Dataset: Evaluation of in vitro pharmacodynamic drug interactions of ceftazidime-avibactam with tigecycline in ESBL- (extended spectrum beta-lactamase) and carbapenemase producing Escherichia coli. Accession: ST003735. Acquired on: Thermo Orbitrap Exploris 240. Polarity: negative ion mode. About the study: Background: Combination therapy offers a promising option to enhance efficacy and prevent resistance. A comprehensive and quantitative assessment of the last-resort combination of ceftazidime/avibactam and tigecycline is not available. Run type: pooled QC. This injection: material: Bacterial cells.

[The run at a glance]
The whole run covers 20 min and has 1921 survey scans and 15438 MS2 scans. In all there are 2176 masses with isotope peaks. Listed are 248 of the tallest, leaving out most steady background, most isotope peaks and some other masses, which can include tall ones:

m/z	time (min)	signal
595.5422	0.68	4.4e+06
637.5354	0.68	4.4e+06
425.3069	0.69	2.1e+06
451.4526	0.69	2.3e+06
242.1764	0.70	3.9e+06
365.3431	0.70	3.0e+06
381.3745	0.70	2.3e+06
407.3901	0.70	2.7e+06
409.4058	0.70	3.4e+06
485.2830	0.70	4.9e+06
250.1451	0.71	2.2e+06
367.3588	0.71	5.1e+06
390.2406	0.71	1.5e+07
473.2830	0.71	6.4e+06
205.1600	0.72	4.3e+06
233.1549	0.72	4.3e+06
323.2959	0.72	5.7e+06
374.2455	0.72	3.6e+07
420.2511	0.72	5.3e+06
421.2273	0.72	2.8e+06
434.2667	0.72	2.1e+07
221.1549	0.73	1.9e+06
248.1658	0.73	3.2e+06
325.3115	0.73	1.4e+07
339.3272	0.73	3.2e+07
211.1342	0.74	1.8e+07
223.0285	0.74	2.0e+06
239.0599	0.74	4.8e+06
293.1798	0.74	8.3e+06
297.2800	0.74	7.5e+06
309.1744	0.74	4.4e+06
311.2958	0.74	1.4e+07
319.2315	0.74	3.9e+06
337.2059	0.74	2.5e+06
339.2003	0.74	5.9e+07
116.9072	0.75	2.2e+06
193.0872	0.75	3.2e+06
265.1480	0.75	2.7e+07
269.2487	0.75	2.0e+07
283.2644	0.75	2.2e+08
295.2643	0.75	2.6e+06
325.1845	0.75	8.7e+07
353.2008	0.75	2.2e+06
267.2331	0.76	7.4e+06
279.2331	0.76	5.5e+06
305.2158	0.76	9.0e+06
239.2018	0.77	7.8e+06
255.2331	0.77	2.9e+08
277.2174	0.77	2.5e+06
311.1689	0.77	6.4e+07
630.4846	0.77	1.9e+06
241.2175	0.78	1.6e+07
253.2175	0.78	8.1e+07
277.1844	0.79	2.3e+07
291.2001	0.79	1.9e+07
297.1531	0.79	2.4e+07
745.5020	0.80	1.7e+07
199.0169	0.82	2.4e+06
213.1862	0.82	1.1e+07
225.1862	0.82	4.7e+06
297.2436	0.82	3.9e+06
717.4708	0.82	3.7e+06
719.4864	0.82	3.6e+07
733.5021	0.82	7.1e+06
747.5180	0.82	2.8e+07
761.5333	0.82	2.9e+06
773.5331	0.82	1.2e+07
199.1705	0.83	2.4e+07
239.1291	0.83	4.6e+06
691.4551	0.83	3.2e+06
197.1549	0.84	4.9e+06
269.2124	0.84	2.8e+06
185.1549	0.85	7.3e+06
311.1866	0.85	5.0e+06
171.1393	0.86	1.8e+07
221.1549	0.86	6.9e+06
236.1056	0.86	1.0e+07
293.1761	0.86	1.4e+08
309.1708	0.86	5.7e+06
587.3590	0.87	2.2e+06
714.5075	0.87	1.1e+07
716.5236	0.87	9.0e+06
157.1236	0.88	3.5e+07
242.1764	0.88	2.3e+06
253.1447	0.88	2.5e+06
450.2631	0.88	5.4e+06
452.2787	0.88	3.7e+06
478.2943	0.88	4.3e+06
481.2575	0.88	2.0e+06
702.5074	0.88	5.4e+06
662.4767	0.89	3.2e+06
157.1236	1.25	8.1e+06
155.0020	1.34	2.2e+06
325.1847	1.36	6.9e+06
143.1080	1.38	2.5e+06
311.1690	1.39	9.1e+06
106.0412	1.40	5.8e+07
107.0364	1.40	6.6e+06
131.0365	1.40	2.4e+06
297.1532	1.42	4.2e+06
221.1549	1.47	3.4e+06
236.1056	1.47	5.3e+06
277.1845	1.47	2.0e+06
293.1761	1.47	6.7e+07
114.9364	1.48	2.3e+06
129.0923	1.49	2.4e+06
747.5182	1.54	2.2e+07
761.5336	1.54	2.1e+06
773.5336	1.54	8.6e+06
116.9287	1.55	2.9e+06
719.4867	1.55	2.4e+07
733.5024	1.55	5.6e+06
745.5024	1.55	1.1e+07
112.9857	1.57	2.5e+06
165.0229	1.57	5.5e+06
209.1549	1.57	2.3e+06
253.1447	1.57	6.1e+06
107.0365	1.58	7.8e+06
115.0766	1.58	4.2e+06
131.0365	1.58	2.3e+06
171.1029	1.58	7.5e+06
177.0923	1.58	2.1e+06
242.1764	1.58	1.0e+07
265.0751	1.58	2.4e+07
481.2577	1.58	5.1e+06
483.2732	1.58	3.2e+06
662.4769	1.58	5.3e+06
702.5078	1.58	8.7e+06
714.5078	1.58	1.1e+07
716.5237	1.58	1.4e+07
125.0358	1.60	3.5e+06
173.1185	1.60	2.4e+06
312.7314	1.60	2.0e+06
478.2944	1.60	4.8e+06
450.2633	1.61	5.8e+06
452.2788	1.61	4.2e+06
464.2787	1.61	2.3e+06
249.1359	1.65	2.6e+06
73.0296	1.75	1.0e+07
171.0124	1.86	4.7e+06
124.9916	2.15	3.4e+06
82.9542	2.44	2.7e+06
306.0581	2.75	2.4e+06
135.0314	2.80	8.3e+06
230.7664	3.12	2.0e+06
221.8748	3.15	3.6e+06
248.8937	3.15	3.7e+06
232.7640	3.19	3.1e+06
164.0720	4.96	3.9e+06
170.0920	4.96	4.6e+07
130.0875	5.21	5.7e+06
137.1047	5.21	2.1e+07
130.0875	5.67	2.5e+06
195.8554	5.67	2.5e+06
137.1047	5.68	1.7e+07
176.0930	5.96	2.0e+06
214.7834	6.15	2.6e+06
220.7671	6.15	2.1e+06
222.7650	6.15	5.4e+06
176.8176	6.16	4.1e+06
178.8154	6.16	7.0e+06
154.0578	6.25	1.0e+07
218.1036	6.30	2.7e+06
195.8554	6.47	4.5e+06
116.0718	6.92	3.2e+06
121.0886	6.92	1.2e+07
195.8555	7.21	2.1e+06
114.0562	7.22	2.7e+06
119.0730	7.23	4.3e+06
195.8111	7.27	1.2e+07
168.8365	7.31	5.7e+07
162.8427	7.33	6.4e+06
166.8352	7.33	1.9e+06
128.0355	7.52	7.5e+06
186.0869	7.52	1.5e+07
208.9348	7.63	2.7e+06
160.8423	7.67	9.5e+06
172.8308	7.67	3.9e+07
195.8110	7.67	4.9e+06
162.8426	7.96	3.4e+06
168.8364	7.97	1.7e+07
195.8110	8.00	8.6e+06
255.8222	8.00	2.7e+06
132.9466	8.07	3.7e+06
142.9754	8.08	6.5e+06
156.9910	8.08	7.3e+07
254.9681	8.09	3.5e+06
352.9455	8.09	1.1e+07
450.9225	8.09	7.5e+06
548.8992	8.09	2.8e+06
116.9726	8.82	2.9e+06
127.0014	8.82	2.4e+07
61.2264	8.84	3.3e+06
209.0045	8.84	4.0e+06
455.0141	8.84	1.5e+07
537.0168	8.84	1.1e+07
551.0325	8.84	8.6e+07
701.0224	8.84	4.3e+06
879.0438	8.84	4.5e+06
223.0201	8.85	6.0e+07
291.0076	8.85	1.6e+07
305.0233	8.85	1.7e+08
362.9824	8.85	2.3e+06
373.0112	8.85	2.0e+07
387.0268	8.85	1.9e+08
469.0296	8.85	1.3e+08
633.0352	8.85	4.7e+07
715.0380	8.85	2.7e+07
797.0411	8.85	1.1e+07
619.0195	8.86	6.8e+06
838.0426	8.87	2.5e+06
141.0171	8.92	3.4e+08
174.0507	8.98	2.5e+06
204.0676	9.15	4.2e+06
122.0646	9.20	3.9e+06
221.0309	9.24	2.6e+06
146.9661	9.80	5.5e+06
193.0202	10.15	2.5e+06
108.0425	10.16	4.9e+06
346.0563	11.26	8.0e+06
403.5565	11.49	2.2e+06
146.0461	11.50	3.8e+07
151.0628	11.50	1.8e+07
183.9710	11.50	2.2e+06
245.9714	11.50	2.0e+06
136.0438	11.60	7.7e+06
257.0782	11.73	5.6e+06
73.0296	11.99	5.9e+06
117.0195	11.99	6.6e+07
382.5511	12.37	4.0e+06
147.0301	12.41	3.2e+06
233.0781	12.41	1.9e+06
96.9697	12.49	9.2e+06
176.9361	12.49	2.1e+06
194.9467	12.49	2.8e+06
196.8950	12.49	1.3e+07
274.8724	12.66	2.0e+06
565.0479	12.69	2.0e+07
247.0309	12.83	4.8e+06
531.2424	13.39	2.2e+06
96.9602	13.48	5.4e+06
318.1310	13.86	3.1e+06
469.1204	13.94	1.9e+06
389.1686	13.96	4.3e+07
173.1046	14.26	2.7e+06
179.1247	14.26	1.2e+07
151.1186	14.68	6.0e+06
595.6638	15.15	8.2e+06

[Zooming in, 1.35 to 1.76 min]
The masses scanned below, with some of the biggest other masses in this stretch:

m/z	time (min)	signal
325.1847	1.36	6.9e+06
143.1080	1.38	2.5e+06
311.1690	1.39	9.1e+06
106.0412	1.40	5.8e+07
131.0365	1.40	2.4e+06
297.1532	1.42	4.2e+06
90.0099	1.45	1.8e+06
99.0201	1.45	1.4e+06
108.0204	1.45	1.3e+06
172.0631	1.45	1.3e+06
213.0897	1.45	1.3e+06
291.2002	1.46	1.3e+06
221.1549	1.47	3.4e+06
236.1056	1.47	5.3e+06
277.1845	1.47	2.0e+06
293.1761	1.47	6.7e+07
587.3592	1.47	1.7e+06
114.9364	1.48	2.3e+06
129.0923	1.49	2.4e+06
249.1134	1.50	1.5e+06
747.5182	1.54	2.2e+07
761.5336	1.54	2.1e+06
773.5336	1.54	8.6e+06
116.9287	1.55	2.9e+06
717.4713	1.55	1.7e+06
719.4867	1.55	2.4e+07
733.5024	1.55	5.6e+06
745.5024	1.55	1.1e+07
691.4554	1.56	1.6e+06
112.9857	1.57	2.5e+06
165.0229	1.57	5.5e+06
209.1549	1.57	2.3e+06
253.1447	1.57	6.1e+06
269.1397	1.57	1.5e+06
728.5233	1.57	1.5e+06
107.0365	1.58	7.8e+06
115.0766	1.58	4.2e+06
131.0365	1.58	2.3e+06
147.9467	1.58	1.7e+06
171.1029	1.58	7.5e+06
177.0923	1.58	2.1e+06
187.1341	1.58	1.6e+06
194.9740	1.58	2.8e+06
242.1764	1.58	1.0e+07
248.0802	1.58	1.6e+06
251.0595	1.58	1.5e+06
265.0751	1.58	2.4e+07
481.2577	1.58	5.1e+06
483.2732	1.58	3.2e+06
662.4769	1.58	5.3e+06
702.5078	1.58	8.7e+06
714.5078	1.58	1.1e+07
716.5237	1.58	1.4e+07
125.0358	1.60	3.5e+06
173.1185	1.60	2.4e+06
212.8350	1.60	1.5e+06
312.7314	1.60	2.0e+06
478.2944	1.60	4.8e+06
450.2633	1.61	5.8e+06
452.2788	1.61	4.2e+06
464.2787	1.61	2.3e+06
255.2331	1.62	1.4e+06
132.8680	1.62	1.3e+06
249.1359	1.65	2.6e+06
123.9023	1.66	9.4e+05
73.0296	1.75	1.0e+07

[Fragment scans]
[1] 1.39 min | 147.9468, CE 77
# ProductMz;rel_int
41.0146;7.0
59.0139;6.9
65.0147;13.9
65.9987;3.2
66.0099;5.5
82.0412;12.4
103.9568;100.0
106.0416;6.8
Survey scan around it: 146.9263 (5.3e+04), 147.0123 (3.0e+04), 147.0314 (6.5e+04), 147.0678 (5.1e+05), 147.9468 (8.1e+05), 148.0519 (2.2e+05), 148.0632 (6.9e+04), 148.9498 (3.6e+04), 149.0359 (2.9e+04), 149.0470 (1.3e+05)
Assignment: Likely inorganic or metal-containing ion. Estimated probability 0.80.

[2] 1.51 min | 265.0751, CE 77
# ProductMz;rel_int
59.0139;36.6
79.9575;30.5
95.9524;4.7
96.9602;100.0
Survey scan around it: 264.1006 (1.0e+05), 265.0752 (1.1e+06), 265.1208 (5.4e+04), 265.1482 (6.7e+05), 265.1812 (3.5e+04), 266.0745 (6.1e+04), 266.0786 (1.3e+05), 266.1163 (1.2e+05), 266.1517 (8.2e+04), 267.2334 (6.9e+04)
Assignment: Tentative composition C10H17O6S-. Estimated probability 0.72.
Peak formulas, by exact mass:
  59.0139 = C2H3O2-
  96.9602 = HO4S-

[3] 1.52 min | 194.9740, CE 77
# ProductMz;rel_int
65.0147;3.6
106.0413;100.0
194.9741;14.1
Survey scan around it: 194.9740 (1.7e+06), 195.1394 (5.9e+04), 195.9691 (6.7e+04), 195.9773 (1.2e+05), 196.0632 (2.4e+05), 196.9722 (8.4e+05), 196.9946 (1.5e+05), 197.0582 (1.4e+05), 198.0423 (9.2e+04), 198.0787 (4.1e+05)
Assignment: Likely inorganic or metal-containing ion. This scan alone may not settle the call. Estimated probability 0.78.

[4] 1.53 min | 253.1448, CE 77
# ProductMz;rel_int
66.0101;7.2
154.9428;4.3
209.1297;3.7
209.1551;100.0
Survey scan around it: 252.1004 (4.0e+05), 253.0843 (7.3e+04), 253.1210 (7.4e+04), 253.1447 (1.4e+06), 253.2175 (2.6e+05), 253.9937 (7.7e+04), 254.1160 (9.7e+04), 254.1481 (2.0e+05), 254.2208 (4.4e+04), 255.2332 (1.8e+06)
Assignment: [M-H]- of C14H22O4, probably C=C1C(=O)OC(CCCCCCCC)C1C(=O)O. This scan alone may not settle the call. Estimated probability 0.76.
Peak formulas, by exact mass:
  209.1551 = C13H21O2-
Possible structures for C14H22O4 [M-H]- (probability):
  76% C=C1C(=O)OC(CCCCCCCC)C1C(=O)O
  24% something else

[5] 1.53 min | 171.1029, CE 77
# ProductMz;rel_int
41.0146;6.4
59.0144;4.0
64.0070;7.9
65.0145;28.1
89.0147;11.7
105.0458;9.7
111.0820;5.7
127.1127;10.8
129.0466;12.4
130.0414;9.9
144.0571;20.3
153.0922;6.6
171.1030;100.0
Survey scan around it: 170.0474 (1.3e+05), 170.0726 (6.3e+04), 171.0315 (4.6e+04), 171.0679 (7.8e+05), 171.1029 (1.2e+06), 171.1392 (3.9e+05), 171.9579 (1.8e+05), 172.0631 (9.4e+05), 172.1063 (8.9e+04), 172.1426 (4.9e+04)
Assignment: Tentative composition C9H15O3-. The spectrum may be mixed.

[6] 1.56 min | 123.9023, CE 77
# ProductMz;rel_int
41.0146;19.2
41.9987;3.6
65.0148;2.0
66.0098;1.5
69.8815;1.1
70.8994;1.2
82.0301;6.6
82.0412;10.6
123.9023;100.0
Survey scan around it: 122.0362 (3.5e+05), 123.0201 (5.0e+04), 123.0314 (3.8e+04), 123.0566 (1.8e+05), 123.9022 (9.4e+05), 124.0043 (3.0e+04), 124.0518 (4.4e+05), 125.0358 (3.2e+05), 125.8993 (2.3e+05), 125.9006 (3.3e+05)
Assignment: No annotation.

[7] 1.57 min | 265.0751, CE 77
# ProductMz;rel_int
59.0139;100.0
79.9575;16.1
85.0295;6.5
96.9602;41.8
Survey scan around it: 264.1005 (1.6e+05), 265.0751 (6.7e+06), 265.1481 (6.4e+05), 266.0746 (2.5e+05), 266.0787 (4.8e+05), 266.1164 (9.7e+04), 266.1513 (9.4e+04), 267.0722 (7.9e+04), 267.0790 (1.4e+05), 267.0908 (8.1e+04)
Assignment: Ion C10H17O6S-, likely [M-H]- of C10H18O6S; structure open. This scan alone may not settle the call. Estimated probability 0.72.
Peak formulas, by exact mass:
  59.0139 = C2H3O2-
  85.0295 = C4H5O2-
  96.9602 = HO4S-

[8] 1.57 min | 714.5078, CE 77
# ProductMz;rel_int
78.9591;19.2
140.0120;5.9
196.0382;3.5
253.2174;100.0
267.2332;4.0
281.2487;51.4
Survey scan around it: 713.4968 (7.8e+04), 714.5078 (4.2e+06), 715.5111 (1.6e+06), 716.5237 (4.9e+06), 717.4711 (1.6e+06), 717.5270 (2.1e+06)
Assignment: Fragments are those of a phosphatidylethanolamine. Mass fits PE 16:1_18:1, C39H74NO8P, as [M-H]-. Chain lengths come from the fragments; sn-positions and double-bond positions are open.
Peak formulas, by exact mass:
  78.9591 = O3P-
  140.0120 = C2H7NO4P-
  253.2174 = C16H29O2-
  267.2332 = C17H31O2-
  281.2487 = C18H33O2-

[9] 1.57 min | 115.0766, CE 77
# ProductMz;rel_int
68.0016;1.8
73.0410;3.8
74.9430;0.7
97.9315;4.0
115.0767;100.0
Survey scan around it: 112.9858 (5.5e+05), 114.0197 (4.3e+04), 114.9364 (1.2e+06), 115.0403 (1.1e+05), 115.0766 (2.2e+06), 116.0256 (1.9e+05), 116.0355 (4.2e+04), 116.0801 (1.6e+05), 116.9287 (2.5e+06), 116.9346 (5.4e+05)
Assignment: Ion C6H11O2-, likely [M-H]- of C6H12O2; structure open.

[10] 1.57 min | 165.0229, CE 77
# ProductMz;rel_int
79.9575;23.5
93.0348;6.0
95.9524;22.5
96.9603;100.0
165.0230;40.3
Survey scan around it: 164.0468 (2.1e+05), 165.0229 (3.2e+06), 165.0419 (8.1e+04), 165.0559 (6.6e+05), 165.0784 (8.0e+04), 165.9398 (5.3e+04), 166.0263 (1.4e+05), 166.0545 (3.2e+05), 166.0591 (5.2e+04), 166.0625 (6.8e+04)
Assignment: Ion formula C5H9O4S-; adduct and structure open. Estimated probability 1.00.
Peak formulas, by exact mass:
  96.9603 = HO4S-
  165.0230 = C5H9O4S- (precursor)

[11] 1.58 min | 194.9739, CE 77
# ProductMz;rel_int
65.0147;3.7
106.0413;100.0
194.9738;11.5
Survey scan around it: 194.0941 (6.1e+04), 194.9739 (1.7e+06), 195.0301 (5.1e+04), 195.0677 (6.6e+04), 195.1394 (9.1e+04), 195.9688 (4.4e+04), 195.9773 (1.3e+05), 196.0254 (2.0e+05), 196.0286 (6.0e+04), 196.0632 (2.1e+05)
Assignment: Likely inorganic or metal-containing ion. This scan alone may not settle the call. Estimated probability 0.78.

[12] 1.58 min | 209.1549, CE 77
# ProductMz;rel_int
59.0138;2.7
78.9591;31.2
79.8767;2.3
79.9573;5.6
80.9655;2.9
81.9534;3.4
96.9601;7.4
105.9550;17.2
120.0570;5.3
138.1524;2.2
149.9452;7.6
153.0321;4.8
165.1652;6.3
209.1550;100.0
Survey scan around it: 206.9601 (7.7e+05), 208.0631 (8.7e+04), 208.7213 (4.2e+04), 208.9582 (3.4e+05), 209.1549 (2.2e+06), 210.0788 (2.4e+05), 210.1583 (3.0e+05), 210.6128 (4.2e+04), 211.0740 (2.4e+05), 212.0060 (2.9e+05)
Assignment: Comes out with scan 4, which has this ion among its fragments, so it may be a piece broken off in the ion source. Going by this scan only: Ion formula C13H21O2-; adduct and structure open. Possibly formed in the source.

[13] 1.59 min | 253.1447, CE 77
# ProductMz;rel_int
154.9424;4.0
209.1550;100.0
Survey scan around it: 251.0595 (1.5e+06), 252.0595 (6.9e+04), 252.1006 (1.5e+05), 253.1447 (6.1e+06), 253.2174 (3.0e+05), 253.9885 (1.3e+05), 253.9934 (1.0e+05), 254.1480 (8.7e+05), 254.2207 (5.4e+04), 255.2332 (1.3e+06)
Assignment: Tentatively C=C1C(=O)OC(CCCCCCCC)C1C(=O)O (C14H22O4, [M-H]-). Estimated probability 0.60.
Peak formulas, by exact mass:
  209.1550 = C13H21O2-
Possible structures for C14H22O4 [M-H]- (probability):
  60% C=C1C(=O)OC(CCCCCCCC)C1C(=O)O
  40% something else

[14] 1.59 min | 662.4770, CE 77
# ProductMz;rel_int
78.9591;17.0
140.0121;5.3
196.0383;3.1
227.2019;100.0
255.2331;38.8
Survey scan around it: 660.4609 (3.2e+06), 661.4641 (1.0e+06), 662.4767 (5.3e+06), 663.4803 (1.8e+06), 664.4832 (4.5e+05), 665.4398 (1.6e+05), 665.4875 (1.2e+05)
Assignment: Fragments are those of a phosphatidylethanolamine. Mass fits PE 14:0_16:0, C35H70NO8P, as [M-H]-.
Peak formulas, by exact mass:
  78.9591 = O3P-
  140.0121 = C2H7NO4P-
  227.2019 = C14H27O2-
  255.2331 = C16H31O2-

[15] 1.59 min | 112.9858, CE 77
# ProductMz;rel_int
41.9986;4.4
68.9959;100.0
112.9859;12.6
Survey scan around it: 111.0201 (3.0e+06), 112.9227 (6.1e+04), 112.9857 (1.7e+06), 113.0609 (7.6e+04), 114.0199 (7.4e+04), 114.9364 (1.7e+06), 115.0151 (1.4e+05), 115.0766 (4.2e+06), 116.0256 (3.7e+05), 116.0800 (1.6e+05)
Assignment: Tentatively Trifluoroacetic acid, O=C(O)C(F)(F)F or a related isomer (C2HF3O2, [M-H]-). Estimated probability 0.52.
Peak formulas, by exact mass:
  68.9959 = CF3-
  112.9859 = C2F3O2- (precursor)
Possible structures for C2HF3O2 [M-H]- (probability):
  49% Trifluoroacetic acid, O=C(O)C(F)(F)F
  51% something else

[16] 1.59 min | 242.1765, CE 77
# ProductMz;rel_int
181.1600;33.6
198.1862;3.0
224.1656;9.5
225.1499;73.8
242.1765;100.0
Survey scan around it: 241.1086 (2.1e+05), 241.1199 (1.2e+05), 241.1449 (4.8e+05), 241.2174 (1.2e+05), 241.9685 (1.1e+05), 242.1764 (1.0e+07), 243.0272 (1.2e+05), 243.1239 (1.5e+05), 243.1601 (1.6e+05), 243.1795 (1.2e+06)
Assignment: Ion C13H24NO3-, likely [M-H]- of C13H25NO3; structure open. Estimated probability 1.00.
Peak formulas, by exact mass:
  181.1600 = C12H21O-
  198.1862 = C12H24NO-
  224.1656 = C13H22NO2-
  225.1499 = C13H21O3-
  242.1765 = C13H24NO3- (precursor)
Possible structures for C13H25NO3 [M-H]- (probability):
  17% 13-amino-13-oxotridecanoic acid, NC(=O)CCCCCCCCCCCC(=O)O (in silico)
  83% something else

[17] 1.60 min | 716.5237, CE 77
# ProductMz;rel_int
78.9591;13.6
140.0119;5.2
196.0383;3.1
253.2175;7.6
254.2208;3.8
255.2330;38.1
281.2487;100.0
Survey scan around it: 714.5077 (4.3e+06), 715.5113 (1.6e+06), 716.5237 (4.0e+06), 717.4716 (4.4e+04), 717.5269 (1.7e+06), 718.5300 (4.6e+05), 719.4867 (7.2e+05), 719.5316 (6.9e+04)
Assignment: phosphatidylethanolamine; PE 16:0_18:1; C39H76NO8P; [M-H]-. Chain lengths come from the fragments; sn-positions and double-bond positions are open.
Peak formulas, by exact mass:
  78.9591 = O3P-
  140.0119 = C2H7NO4P-
  253.2175 = C16H29O2-
  255.2330 = C16H31O2-
  281.2487 = C18H33O2-

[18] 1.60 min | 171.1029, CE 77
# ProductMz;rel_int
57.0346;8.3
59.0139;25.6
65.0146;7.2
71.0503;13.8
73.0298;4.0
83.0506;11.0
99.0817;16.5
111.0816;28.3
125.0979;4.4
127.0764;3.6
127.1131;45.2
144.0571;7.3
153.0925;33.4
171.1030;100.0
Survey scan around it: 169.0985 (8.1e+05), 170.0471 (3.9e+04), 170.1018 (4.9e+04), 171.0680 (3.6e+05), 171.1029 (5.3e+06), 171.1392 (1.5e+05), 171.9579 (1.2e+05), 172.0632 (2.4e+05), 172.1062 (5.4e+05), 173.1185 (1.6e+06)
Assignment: Ion formula C9H15O3-; adduct and structure open. Estimated probability 1.00.
Peak formulas, by exact mass:
  57.0346 = C3H5O-
  59.0139 = C2H3O2-
  71.0503 = C4H7O-
  73.0298 = C3H5O2-
  83.0506 = C5H7O-
  99.0817 = C6H11O-
  111.0816 = C7H11O-
  125.0979 = C8H13O-
  127.0764 = C7H11O2-
  127.1131 = C8H15O-
  153.0925 = C9H13O2-
  171.1030 = C9H15O3- (precursor)

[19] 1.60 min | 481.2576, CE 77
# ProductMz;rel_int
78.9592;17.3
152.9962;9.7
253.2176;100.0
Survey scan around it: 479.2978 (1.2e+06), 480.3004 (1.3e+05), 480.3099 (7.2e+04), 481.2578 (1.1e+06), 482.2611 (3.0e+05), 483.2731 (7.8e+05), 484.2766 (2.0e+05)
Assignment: [M-H]- of LPG 16:1, C22H43O9P (rule-based lipid annotation). Double-bond position and branching are not determined.
Peak formulas, by exact mass:
  78.9592 = O3P-
  152.9962 = C3H6O5P-
  253.2176 = C16H29O2-

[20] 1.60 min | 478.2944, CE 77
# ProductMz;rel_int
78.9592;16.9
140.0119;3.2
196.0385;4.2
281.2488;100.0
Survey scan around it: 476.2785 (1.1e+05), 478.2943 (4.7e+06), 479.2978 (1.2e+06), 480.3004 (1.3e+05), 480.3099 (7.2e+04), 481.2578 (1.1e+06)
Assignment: [M-H]- of LPE 18:1, C23H46NO7P (rule-based lipid annotation). The chain is known only by its carbons and double bonds.
Peak formulas, by exact mass:
  78.9592 = O3P-
  196.0385 = C5H11NO5P-
  281.2488 = C18H33O2-

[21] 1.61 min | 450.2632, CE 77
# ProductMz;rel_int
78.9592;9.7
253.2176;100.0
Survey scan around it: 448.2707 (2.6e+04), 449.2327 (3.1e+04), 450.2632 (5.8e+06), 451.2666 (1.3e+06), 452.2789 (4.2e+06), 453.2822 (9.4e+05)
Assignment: lysophosphatidylethanolamine; LPE 16:1; C21H42NO7P; [M-H]-. The chain is known only by its carbons and double bonds.
Peak formulas, by exact mass:
  78.9592 = O3P-
  253.2176 = C16H29O2-

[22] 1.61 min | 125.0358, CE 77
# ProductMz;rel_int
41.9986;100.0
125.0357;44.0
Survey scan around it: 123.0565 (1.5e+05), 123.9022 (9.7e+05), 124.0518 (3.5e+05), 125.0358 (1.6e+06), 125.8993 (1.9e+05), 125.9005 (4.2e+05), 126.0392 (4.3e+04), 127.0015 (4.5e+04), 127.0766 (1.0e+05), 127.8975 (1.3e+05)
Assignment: Ion formula C5H5N2O2-; adduct and structure open. This scan alone may not settle the call. Estimated probability 0.97.
Peak formulas, by exact mass:
  41.9986 = CNO-
  125.0357 = C5H5N2O2- (precursor)

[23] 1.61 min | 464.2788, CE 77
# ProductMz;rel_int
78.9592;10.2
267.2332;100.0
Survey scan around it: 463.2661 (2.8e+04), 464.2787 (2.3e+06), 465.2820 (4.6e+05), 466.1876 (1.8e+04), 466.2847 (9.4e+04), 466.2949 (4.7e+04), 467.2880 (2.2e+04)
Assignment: [M-H]- of LPE 17:1, C22H44NO7P (rule-based lipid annotation).
Peak formulas, by exact mass:
  78.9592 = O3P-
  267.2332 = C17H31O2-

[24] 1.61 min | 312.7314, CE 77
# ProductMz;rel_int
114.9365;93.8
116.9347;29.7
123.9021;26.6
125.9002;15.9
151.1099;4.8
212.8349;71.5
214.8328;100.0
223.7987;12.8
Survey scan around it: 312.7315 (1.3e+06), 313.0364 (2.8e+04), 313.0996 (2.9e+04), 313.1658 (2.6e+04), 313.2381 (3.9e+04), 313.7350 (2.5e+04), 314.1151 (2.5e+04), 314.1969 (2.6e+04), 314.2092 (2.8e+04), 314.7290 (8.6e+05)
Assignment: Likely inorganic or metal-containing ion. Estimated probability 0.80.

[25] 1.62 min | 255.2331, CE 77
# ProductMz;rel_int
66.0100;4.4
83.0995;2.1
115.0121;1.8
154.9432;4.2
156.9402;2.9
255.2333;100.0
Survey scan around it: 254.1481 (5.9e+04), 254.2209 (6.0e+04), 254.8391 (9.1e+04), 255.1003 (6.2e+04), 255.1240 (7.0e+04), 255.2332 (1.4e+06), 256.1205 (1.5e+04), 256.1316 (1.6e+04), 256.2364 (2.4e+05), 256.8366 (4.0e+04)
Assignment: Ion formula C16H31O2-; adduct and structure open. Possibly formed in the source.

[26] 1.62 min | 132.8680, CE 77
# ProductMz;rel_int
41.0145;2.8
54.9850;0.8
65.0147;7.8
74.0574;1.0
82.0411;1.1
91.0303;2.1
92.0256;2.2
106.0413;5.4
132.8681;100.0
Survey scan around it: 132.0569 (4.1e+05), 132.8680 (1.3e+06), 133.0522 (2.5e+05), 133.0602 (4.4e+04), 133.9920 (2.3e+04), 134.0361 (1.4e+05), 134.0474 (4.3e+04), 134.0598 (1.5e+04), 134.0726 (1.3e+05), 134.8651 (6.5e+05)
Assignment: Unknown.

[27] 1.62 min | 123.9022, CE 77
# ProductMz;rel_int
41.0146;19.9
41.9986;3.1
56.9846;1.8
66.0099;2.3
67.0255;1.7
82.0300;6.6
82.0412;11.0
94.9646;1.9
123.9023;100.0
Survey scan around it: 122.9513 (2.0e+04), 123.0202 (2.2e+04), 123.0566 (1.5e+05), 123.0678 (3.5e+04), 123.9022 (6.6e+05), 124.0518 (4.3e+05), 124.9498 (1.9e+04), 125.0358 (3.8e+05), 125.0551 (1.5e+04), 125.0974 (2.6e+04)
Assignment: No annotation.

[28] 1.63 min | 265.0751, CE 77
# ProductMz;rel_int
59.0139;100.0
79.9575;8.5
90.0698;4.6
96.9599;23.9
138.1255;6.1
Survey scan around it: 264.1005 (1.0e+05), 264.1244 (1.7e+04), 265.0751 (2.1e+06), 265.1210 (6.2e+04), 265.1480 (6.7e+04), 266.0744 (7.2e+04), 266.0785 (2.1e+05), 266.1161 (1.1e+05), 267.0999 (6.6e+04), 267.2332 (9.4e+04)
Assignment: Ion C10H17O6S-, likely [M-H]- of C10H18O6S; structure open. This scan alone may not settle the call. Estimated probability 0.72.
Peak formulas, by exact mass:
  59.0139 = C2H3O2-
  96.9599 = HO4S-

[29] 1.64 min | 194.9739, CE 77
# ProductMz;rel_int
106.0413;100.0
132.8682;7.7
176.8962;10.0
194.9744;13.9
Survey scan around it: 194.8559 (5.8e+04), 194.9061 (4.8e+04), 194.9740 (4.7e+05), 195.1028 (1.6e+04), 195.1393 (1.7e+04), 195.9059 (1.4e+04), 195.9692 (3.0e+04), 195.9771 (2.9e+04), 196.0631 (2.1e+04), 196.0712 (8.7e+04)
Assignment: Likely inorganic or metal-containing ion. This scan alone may not settle the call. Estimated probability 0.78.

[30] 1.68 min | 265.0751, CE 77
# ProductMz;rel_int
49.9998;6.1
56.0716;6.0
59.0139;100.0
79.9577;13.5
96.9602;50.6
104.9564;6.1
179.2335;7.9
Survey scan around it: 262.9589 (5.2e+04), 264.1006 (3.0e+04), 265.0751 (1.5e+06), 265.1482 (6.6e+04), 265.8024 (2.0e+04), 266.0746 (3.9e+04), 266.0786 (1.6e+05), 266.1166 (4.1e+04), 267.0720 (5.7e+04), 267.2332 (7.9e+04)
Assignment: Ion C10H17O6S-, likely [M-H]- of C10H18O6S; structure open. This scan alone may not settle the call. Estimated probability 0.70.
Peak formulas, by exact mass:
  59.0139 = C2H3O2-
  96.9602 = HO4S-

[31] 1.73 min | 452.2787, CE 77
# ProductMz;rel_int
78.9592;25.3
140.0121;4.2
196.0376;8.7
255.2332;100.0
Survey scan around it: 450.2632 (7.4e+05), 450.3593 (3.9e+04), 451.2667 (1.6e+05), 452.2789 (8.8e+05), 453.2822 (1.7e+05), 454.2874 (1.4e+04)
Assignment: Fragments are those of a lysophosphatidylethanolamine. Mass fits LPE 16:0, C21H44NO7P, as [M-H]-. The spectrum gives chain length, not branching or attachment site.
Peak formulas, by exact mass:
  78.9592 = O3P-
  140.0121 = C2H7NO4P-
  196.0376 = C5H11NO5P-
  255.2332 = C16H31O2-

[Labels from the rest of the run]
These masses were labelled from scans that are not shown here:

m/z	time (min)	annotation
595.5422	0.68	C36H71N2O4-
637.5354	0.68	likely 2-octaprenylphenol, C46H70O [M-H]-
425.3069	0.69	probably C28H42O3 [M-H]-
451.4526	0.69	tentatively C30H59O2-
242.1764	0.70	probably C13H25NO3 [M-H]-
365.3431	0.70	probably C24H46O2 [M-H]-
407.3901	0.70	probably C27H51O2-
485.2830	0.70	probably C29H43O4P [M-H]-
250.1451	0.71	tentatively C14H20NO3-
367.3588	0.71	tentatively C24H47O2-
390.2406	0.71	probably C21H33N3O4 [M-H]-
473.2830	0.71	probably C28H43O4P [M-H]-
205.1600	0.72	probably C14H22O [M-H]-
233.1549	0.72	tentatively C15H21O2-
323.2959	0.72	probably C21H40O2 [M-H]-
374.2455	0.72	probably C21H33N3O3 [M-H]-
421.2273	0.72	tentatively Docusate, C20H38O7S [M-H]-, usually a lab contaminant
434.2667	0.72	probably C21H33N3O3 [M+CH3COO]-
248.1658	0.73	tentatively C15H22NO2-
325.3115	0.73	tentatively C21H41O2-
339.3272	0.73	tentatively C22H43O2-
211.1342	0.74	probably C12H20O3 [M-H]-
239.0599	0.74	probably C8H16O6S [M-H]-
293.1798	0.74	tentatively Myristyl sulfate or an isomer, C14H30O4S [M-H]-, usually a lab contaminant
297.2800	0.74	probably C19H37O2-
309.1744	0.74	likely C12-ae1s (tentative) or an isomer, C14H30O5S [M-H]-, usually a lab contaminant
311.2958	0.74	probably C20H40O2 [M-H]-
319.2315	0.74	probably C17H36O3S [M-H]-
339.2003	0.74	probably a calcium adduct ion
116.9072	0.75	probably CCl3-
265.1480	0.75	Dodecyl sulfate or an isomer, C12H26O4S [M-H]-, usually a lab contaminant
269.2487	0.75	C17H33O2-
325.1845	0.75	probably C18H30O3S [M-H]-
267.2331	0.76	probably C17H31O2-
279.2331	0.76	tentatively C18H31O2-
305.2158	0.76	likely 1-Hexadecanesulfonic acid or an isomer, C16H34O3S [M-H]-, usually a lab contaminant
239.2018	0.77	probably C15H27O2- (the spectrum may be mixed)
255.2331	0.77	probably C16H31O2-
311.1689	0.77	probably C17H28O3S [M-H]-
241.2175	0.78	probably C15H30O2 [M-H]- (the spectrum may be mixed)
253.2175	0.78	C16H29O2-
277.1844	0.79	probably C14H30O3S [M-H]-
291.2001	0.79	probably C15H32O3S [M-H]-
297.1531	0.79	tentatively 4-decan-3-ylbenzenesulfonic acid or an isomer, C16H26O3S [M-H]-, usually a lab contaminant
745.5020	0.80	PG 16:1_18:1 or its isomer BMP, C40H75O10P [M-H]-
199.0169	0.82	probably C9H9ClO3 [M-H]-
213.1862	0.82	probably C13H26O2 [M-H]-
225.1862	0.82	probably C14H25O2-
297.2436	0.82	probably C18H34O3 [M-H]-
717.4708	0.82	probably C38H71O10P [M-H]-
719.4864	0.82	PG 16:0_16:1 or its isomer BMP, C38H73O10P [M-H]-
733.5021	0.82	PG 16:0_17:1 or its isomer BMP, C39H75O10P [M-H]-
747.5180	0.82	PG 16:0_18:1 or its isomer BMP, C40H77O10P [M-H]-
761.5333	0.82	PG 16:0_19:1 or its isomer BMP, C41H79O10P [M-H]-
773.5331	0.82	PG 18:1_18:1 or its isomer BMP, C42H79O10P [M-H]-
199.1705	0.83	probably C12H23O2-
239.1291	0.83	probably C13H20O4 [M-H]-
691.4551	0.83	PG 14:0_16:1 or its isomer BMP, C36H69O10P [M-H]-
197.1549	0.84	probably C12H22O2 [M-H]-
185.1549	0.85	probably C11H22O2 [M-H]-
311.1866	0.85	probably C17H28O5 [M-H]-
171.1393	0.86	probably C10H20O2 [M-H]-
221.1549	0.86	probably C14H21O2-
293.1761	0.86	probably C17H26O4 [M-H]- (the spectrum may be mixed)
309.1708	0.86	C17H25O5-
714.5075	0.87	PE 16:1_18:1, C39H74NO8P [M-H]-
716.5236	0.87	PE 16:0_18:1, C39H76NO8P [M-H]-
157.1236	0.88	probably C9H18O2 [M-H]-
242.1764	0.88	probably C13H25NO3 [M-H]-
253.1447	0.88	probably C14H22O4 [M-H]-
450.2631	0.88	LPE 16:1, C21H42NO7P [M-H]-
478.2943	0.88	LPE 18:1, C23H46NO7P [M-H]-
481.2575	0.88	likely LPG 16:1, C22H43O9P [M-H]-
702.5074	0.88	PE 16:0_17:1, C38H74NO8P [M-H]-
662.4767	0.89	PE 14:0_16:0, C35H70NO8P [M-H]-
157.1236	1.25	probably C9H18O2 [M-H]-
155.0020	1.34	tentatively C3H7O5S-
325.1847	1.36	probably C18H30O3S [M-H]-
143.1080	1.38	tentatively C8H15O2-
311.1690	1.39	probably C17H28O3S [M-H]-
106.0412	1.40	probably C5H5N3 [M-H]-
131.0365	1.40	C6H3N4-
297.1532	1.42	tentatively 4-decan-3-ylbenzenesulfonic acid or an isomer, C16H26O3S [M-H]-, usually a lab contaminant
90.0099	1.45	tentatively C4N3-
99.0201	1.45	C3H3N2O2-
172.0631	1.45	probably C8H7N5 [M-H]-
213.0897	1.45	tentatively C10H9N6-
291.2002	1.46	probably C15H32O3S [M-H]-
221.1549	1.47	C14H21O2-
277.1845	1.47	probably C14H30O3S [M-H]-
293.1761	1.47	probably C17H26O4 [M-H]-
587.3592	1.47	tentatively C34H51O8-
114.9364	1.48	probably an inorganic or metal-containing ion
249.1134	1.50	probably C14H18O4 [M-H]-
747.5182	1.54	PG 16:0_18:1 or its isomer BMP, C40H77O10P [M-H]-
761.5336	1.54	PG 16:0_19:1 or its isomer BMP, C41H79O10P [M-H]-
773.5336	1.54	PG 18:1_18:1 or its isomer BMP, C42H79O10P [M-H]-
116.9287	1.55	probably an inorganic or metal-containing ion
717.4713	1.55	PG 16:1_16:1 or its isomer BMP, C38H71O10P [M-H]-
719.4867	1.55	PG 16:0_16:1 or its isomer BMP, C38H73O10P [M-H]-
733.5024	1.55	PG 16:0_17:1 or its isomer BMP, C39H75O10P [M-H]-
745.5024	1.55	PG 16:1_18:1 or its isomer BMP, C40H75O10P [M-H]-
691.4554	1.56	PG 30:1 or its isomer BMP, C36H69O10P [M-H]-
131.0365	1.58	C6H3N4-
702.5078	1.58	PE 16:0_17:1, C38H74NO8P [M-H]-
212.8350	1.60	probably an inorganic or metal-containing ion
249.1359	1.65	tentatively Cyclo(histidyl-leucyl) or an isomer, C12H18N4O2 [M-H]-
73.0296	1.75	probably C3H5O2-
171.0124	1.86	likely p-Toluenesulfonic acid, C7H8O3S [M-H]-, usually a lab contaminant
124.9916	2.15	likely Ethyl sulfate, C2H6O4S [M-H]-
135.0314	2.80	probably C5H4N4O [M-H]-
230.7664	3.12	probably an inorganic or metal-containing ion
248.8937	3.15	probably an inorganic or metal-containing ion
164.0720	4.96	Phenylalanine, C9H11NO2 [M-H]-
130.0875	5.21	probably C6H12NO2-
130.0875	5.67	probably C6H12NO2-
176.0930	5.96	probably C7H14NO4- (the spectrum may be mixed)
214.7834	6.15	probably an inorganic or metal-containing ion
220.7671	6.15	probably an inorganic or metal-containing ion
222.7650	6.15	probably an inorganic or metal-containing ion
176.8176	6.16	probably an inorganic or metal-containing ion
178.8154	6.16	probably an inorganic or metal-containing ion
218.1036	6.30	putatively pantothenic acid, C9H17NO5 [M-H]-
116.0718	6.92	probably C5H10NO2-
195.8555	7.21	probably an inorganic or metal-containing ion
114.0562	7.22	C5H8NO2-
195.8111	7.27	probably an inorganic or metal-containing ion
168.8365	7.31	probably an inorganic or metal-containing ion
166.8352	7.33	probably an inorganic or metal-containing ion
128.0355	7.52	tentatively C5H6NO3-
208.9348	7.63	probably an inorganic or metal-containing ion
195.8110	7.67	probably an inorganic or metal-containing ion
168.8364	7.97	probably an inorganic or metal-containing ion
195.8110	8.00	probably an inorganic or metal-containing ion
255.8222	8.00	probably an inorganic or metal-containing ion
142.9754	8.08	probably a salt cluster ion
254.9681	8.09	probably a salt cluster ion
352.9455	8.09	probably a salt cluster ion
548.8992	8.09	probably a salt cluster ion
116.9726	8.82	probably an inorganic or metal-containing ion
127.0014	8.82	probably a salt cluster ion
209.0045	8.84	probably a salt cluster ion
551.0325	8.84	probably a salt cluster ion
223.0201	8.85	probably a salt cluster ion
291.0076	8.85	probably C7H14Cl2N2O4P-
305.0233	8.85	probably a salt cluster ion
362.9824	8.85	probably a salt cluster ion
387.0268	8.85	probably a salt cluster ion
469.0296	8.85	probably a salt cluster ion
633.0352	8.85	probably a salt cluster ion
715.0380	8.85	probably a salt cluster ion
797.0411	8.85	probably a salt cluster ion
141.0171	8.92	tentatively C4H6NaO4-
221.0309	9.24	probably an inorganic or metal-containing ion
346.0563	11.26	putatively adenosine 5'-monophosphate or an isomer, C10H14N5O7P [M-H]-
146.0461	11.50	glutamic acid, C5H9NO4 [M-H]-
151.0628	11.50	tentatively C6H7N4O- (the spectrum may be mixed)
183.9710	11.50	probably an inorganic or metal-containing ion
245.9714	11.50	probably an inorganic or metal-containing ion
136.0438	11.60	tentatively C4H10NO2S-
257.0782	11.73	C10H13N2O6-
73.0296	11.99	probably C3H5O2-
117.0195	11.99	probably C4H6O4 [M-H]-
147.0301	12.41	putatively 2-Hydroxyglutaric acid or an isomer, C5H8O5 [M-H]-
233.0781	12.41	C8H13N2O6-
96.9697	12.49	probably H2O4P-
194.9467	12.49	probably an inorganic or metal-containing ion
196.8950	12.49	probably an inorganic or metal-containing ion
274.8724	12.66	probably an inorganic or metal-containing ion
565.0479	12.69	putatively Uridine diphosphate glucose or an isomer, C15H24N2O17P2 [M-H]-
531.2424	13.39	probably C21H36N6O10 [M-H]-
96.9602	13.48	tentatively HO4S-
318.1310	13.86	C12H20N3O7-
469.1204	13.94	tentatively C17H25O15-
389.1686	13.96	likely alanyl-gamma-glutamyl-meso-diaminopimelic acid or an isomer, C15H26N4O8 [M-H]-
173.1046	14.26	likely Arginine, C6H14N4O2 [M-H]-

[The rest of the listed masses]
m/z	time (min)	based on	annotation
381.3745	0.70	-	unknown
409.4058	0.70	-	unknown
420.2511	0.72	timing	probably [M+HCOO]- of the molecule that gives 374.2455 (C21H33N3O3)
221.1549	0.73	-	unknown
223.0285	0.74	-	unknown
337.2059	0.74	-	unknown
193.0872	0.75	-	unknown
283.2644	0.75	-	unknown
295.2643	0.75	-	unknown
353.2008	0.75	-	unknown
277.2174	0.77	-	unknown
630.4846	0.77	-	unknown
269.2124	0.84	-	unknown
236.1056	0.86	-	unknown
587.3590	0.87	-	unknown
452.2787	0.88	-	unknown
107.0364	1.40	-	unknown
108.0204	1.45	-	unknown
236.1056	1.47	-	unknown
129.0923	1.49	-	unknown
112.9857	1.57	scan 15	tentatively Trifluoroacetic acid or an isomer, C2HF3O2 [M-H]-, usually a lab contaminant
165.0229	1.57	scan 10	C5H9O4S-
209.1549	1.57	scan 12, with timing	C13H21O2-, probably an in-source fragment of the molecule that gives 253.1447 (likely C=C1C(=O)OC(CCCCCCCC)C1C(=O)O)
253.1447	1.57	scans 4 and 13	likely C=C1C(=O)OC(CCCCCCCC)C1C(=O)O, C14H22O4 [M-H]-
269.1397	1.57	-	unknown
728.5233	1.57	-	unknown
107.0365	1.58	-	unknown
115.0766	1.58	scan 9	probably C6H12O2 [M-H]-
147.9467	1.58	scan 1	probably an inorganic or metal-containing ion
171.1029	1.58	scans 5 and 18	tentatively C9H15O3- (the spectrum may be mixed)
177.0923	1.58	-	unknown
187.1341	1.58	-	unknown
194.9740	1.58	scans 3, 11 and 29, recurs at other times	probably an inorganic or metal-containing ion (perhaps background, or a peak's tail)
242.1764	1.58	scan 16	probably C13H25NO3 [M-H]-
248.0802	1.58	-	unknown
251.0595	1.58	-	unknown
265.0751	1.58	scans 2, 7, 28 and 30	probably C10H18O6S [M-H]-
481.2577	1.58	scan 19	LPG 16:1, C22H43O9P [M-H]-
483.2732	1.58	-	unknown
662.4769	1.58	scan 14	PE 14:0_16:0, C35H70NO8P [M-H]-
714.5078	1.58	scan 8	PE 16:1_18:1, C39H74NO8P [M-H]-
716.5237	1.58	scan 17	PE 16:0_18:1, C39H76NO8P [M-H]-
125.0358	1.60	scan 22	probably C5H5N2O2-
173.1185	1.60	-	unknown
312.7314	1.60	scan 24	probably an inorganic or metal-containing ion
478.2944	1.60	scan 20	LPE 18:1, C23H46NO7P [M-H]-
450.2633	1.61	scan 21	LPE 16:1, C21H42NO7P [M-H]-
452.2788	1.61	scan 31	LPE 16:0, C21H44NO7P [M-H]-
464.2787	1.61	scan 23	LPE 17:1, C22H44NO7P [M-H]-
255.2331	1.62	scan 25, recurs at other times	probably C16H31O2- (perhaps background, or a peak's tail)
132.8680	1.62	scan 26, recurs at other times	unknown (perhaps background, or a peak's tail)
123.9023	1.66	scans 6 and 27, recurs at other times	unknown (perhaps background, or a peak's tail)
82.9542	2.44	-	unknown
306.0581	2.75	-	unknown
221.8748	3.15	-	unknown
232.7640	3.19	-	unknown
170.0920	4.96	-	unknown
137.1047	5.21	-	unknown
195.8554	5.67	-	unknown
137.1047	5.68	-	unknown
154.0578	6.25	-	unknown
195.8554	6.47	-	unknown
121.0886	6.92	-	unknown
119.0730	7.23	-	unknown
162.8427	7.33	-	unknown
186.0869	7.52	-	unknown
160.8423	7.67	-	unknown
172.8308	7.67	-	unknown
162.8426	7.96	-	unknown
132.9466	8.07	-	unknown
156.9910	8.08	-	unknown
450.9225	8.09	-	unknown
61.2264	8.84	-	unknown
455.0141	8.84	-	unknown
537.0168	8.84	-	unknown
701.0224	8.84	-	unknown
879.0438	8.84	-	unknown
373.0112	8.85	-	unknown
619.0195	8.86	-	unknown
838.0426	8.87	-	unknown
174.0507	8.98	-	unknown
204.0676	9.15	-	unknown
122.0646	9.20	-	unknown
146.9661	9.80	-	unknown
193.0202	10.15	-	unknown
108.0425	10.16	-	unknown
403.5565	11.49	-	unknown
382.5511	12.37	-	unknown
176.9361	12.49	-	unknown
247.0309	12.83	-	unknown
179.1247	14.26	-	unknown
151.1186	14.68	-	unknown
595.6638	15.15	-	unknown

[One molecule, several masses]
- At 0.72 min, 2 masses probably come from one molecule, C21H33N3O3: 374.2455 [M-H]- and 420.2511 [M+HCOO]-.
- At 1.57 min, 2 masses probably come from one molecule, likely C=C1C(=O)OC(CCCCCCCC)C1C(=O)O (C14H22O4): 253.1447 [M-H]- and 209.1549 fragment.